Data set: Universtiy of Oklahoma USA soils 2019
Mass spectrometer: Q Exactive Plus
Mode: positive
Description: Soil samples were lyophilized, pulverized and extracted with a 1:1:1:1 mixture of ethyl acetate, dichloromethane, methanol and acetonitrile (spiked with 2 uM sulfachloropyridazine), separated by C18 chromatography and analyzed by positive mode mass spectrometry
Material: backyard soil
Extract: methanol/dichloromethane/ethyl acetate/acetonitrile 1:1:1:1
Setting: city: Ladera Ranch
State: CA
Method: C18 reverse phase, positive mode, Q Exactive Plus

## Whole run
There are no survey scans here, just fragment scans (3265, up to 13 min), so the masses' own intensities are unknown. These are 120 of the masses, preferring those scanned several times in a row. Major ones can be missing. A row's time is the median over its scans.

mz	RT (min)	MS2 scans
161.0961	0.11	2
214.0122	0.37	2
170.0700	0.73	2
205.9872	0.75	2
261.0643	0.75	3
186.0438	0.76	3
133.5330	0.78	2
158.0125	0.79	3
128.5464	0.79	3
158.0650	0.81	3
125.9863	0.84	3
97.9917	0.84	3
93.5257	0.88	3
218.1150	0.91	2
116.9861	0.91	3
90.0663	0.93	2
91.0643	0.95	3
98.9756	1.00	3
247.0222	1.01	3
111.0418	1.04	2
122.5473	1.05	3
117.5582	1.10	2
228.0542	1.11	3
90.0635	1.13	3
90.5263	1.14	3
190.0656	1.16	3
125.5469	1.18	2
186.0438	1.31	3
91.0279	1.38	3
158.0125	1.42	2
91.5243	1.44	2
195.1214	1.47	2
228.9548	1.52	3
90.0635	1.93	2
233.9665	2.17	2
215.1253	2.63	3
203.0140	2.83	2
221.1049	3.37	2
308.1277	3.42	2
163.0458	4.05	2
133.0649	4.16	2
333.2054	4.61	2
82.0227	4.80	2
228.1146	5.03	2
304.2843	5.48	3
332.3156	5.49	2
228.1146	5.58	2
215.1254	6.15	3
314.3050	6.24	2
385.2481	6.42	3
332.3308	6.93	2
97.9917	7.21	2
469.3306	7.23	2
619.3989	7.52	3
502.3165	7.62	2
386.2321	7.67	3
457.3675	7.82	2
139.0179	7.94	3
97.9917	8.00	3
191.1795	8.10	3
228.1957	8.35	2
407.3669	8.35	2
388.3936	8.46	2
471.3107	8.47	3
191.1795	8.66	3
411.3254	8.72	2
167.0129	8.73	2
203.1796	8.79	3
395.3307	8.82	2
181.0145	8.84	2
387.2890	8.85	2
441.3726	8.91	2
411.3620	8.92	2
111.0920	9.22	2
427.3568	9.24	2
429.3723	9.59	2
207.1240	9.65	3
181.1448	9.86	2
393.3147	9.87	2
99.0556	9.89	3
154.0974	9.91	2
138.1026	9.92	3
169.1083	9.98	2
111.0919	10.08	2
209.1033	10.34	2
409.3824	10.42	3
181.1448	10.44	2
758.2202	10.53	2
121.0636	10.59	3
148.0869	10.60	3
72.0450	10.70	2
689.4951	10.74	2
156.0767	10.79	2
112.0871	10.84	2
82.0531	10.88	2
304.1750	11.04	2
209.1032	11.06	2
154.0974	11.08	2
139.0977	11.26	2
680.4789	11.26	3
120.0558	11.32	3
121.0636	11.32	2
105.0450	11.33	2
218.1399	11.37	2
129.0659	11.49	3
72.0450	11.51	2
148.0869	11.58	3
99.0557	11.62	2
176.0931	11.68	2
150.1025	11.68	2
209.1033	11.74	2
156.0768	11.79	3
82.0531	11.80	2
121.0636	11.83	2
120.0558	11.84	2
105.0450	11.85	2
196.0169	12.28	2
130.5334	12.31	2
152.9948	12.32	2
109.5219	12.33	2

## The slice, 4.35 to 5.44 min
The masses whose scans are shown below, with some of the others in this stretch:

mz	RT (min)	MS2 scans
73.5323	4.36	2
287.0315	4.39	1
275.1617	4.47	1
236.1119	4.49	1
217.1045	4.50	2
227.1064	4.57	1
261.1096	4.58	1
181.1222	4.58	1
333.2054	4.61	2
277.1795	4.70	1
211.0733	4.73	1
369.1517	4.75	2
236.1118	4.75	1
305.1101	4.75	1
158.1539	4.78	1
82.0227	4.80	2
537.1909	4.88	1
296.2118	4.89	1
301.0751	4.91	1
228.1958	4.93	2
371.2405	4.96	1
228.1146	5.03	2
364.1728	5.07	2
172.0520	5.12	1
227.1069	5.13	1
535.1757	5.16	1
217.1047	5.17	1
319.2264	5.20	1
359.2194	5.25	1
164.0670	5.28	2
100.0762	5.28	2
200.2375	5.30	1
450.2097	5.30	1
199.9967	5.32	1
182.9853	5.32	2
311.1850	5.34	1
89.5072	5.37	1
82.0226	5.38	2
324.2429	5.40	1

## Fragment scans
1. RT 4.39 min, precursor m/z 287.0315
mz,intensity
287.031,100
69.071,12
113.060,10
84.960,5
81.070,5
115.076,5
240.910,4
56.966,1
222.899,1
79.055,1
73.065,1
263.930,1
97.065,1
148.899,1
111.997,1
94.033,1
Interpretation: Low-mass fragments fit 113.060 C6H9O2+, 97.065 C6H9O+, 81.070 C6H9+, 79.055 C6H7+, 73.065 C4H9O+, 69.071 C5H9+.

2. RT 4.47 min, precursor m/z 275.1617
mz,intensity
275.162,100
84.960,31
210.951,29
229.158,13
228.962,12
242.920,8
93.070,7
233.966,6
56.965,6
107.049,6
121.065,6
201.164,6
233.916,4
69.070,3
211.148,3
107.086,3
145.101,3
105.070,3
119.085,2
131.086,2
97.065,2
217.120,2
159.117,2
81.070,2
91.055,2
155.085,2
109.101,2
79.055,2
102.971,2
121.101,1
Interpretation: Low-mass fragments fit 121.065 C8H9O+, 109.101 C8H13+, 107.086 C8H11+, 107.049 C7H7O+, 105.070 C8H9+, 97.065 C6H9O+, 93.070 C7H9+, 91.055 C7H7+, 81.070 C6H9+, 79.055 C6H7+, 69.070 C5H9+.

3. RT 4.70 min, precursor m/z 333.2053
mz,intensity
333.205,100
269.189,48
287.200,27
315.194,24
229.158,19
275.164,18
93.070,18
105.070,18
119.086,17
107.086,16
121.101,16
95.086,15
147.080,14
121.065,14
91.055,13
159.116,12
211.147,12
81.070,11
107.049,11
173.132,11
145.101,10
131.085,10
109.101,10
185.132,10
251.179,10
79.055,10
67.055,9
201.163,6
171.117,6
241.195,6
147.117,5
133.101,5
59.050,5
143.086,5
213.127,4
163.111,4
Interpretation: Likely formula C20H28O4 ([M+H]+, ion C20H29O4+). Confidence 0.89.
Peak assignments:
  59.050: C3H7O+
  67.055: C5H7+
  79.055: C6H7+
  81.070: C6H9+
  91.055: C7H7+
  93.070: C7H9+
  95.086: C7H11+
  105.070: C8H9+
  107.049: C7H7O+
  107.086: C8H11+
  109.101: C8H13+
  119.086: C9H11+
  121.065: C8H9O+
  121.101: C9H13+
  131.085: C10H11+
  133.101: C10H13+
  143.086: C11H11+
  145.101: C11H13+
  147.080: C10H11O+
  147.117: C11H15+
  159.116: C12H15+
  163.111: C11H15O+
  171.117: C13H15+
  173.132: C13H17+
  185.132: C14H17+
  211.147: C16H19+
  213.127: C15H17O+
  229.158: C16H21O+
  241.195: C18H25+
  251.179: C19H23+
  269.189: C19H25O+
  275.164: C17H23O3+
  287.200: C19H27O2+
  333.205: precursor

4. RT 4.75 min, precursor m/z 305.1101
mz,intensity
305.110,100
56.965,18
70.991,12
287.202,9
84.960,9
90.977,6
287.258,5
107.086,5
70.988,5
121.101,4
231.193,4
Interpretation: Low-mass fragments fit 121.101 C9H13+, 107.086 C8H11+.

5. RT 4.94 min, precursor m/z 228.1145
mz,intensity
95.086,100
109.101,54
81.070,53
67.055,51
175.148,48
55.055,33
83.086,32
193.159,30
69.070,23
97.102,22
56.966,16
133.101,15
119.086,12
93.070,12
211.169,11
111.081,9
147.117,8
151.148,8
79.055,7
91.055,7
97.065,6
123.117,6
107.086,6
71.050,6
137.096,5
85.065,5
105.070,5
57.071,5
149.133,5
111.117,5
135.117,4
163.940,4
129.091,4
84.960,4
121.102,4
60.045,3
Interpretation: Low-mass fragments fit 151.148 C11H19+, 147.117 C11H15+, 137.096 C9H13O+, 133.101 C10H13+, 123.117 C9H15+, 119.086 C9H11+, 111.081 C7H11O+, 109.101 C8H13+, 107.086 C8H11+, 105.070 C8H9+, 97.102 C7H13+, 97.065 C6H9O+, 95.086 C7H11+, 93.070 C7H9+, 91.055 C7H7+, 85.065 C5H9O+, 83.086 C6H11+, 81.070 C6H9+, 79.055 C6H7+, 71.050 C4H7O+, 69.070 C5H9+, 67.055 C5H7+, 55.055 C4H7+.

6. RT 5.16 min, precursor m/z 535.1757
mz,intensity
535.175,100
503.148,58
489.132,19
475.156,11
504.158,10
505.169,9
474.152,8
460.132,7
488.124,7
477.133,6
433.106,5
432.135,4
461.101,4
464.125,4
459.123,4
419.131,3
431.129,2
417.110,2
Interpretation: Mass differences fit C2H4O2 to 475.156. Candidate ion formulas, none certain: C33H27O7+, score 0.49.

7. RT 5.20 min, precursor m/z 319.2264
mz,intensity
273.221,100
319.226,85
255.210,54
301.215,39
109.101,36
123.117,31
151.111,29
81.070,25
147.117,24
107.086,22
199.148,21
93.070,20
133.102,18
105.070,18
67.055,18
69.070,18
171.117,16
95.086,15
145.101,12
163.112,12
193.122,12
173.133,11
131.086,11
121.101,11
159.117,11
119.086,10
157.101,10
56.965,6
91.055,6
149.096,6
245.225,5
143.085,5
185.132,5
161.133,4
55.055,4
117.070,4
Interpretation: Ion formula C20H31O3+; adduct and structure open. Confidence 1.00.
Peak assignments:
  55.055: C4H7+
  67.055: C5H7+
  69.070: C5H9+
  81.070: C6H9+
  91.055: C7H7+
  93.070: C7H9+
  95.086: C7H11+
  105.070: C8H9+
  107.086: C8H11+
  109.101: C8H13+
  119.086: C9H11+
  121.101: C9H13+
  123.117: C9H15+
  131.086: C10H11+
  133.102: C10H13+
  143.085: C11H11+
  145.101: C11H13+
  147.117: C11H15+
  149.096: C10H13O+
  151.111: C10H15O+
  157.101: C12H13+
  159.117: C12H15+
  161.133: C12H17+
  163.112: C11H15O+
  171.117: C13H15+
  173.133: C13H17+
  185.132: C14H17+
  193.122: C12H17O2+
  199.148: C15H19+
  255.210: C19H27+
  273.221: C19H29O+
  301.215: C20H29O2+
  319.226: precursor

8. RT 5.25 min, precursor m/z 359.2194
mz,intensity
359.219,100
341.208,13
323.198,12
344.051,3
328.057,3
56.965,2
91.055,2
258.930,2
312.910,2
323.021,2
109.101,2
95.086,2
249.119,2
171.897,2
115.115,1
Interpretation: Ion formula C20H32NaO4+; adduct and structure open. Confidence 0.99.
Peak assignments:
  91.055: C7H7+
  95.086: C7H11+
  109.101: C8H13+
  341.208: C20H30NaO3+
  359.219: precursor

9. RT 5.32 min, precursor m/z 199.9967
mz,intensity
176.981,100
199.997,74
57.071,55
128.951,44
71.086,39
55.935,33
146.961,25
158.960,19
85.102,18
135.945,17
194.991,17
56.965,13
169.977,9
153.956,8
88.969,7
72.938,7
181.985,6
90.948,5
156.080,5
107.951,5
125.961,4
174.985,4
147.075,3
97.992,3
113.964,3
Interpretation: Likely inorganic or metal-containing ion. Confidence 0.80.

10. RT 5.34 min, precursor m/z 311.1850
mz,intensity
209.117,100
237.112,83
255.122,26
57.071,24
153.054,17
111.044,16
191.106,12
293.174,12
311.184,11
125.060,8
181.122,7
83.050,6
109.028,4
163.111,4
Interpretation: Likely formula C17H26O5 ([M+H]+, ion C17H27O5+). Confidence 0.90.
Peak assignments:
  57.071: C4H9+
  83.050: C5H7O+
  109.028: C6H5O2+
  111.044: C6H7O2+
  125.060: C7H9O2+
  153.054: C8H9O3+
  163.111: C11H15O+
  181.122: C11H17O2+
  191.106: C12H15O2+
  209.117: C12H17O3+
  237.112: C13H17O4+
  255.122: C13H19O5+
  293.174: C17H25O4+
  311.184: precursor

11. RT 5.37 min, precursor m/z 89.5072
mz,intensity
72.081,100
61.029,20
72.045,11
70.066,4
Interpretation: Not annotated.

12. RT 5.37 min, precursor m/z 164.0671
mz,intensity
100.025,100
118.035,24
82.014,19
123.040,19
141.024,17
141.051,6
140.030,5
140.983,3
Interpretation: Probably not a sample metabolite as such: magnesium adduct ion, MgC6H10N3O+. Confidence 0.56.

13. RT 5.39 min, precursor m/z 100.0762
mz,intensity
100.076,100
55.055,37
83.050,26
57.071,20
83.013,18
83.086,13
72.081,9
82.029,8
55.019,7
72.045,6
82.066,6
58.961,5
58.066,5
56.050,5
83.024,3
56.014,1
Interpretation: Likely formula C5H9NO ([M+H]+, ion C5H10NO+). Confidence 0.72.
Peak assignments:
  55.019: C3H3O+
  55.055: C4H7+
  56.050: C3H6N+
  57.071: C4H9+
  58.066: C3H8N+
  72.045: C3H6NO+
  72.081: C4H10N+
  82.066: C5H8N+
  83.050: C5H7O+
  100.076: precursor

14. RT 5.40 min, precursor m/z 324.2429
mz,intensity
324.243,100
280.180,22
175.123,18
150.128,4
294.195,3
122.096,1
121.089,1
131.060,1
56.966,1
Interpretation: [M+H]+ of C21H29N3, probably 4-[4-(diethylamino)benzenecarboximidoyl]-N,N-diethylaniline, CCN(CC)c1ccc(C(=N)c2ccc(N(CC)CC)cc2)cc1. Confidence 0.72.
Peak assignments:
  122.096: C8H12N+
  150.128: C10H16N+ from *c1ccc(N(CC)CC)cc1
  175.123: C11H15N2+ from *C(=N)c1ccc(N(CC)CC)cc1
  280.180: C18H22N3+
  294.195: C19H24N3+
  324.243: precursor
Chance of each structure for C21H29N3 [M+H]+:
  4-[4-(diethylamino)benzenecarboximidoyl]-N,N-diethylaniline, CCN(CC)c1ccc(C(=N)c2ccc(N(CC)CC)cc2)cc1 72%
  4-[[4-(diethylamino)phenyl]iminomethyl]-N,N-diethylaniline, CCN(CC)c1ccc(C=Nc2ccc(N(CC)CC)cc2)cc1 3%
  other 25%

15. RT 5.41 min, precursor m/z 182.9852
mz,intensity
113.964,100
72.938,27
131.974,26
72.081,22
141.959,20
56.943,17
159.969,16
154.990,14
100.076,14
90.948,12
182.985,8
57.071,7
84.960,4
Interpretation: Probably not a sample metabolite as such: iron adduct ion, FeC5H7N2O2+. Confidence 0.82.

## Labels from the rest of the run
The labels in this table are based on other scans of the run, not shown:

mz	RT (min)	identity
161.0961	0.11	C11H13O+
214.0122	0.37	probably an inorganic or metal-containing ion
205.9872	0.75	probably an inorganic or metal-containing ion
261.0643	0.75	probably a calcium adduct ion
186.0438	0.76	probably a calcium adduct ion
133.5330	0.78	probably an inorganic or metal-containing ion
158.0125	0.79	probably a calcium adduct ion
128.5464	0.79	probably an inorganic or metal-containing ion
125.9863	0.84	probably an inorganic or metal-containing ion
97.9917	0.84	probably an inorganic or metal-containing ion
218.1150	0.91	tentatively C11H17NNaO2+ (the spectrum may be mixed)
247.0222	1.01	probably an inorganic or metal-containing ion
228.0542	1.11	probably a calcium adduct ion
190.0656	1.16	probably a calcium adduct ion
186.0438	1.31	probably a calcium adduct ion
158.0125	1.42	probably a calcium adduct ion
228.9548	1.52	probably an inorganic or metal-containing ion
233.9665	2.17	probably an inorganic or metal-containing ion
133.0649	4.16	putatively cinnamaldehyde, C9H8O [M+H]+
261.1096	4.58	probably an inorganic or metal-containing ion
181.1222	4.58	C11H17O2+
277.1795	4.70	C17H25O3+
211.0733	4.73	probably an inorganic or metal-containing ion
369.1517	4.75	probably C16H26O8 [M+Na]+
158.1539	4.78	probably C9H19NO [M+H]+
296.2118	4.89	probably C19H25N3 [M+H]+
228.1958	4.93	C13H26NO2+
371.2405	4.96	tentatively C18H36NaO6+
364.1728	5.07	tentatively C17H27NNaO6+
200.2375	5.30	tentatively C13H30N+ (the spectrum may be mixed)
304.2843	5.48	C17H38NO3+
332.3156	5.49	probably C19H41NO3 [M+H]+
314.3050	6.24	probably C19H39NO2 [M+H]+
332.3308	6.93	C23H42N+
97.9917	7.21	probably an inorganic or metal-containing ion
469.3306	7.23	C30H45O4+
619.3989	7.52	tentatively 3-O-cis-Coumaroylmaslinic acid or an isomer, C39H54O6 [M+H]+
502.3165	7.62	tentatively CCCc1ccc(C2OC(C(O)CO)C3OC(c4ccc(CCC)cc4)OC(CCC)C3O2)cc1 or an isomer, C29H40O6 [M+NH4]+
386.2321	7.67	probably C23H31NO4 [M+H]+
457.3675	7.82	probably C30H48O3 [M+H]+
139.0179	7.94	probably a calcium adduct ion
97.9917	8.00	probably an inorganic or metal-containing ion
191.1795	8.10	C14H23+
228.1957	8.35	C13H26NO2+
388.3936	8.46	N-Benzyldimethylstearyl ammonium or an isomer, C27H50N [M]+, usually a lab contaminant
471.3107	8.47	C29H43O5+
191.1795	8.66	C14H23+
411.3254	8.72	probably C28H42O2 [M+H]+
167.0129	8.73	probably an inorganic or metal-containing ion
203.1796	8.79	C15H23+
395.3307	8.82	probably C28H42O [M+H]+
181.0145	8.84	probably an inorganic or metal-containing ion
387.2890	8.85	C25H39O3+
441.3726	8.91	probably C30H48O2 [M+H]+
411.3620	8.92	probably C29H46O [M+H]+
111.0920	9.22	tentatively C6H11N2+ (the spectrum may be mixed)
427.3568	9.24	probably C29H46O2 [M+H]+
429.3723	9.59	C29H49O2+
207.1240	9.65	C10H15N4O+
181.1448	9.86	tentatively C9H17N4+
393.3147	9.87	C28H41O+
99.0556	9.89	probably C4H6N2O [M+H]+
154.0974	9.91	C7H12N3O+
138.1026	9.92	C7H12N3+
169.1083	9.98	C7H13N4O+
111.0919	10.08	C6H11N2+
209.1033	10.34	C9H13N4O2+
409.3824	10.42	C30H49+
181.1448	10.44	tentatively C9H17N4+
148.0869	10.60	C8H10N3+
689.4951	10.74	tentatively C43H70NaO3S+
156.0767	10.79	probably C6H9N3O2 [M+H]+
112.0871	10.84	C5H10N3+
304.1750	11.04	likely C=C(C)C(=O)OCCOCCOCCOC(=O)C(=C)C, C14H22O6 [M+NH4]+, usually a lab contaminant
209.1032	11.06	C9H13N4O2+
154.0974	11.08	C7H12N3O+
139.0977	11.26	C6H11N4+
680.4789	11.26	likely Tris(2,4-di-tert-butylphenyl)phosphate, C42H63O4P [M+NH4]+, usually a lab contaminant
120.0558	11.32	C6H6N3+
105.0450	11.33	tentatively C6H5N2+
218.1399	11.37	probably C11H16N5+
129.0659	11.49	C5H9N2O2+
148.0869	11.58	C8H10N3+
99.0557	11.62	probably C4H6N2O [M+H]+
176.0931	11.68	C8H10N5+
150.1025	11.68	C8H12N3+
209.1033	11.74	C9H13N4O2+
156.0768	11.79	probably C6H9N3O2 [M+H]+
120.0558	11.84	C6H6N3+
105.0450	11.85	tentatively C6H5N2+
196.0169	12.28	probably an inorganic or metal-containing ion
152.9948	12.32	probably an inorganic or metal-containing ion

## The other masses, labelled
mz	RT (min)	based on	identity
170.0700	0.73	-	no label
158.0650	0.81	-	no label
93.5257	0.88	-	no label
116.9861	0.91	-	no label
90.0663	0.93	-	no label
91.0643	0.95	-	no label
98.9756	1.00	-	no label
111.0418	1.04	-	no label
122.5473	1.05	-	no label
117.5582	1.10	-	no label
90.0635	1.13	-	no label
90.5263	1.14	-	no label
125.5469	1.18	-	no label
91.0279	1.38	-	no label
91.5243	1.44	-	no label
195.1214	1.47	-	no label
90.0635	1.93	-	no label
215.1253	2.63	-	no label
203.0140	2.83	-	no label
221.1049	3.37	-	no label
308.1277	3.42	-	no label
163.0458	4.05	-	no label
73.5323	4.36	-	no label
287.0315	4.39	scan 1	no label
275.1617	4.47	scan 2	no label
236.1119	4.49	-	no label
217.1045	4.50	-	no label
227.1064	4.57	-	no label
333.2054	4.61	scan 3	probably C20H28O4 [M+H]+
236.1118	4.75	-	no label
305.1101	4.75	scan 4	no label
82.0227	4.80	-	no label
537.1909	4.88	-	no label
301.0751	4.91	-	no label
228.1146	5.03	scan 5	no label
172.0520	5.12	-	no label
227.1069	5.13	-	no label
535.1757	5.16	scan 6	no label
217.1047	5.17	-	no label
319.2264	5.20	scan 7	C20H31O3+
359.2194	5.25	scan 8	C20H32NaO4+
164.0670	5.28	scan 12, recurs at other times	probably a magnesium adduct ion (perhaps background, or a peak's tail)
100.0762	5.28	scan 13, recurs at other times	probably C5H9NO [M+H]+ (perhaps background, or a peak's tail)
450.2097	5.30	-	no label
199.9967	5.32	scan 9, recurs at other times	probably an inorganic or metal-containing ion (perhaps background, or a peak's tail)
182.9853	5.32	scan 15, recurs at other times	probably an iron adduct ion (perhaps background, or a peak's tail)
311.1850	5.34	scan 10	probably C17H26O5 [M+H]+
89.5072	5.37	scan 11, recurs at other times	no label (perhaps background, or a peak's tail)
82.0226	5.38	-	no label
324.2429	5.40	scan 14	likely 4-[4-(diethylamino)benzenecarboximidoyl]-N,N-diethylaniline, C21H29N3 [M+H]+, usually a lab contaminant
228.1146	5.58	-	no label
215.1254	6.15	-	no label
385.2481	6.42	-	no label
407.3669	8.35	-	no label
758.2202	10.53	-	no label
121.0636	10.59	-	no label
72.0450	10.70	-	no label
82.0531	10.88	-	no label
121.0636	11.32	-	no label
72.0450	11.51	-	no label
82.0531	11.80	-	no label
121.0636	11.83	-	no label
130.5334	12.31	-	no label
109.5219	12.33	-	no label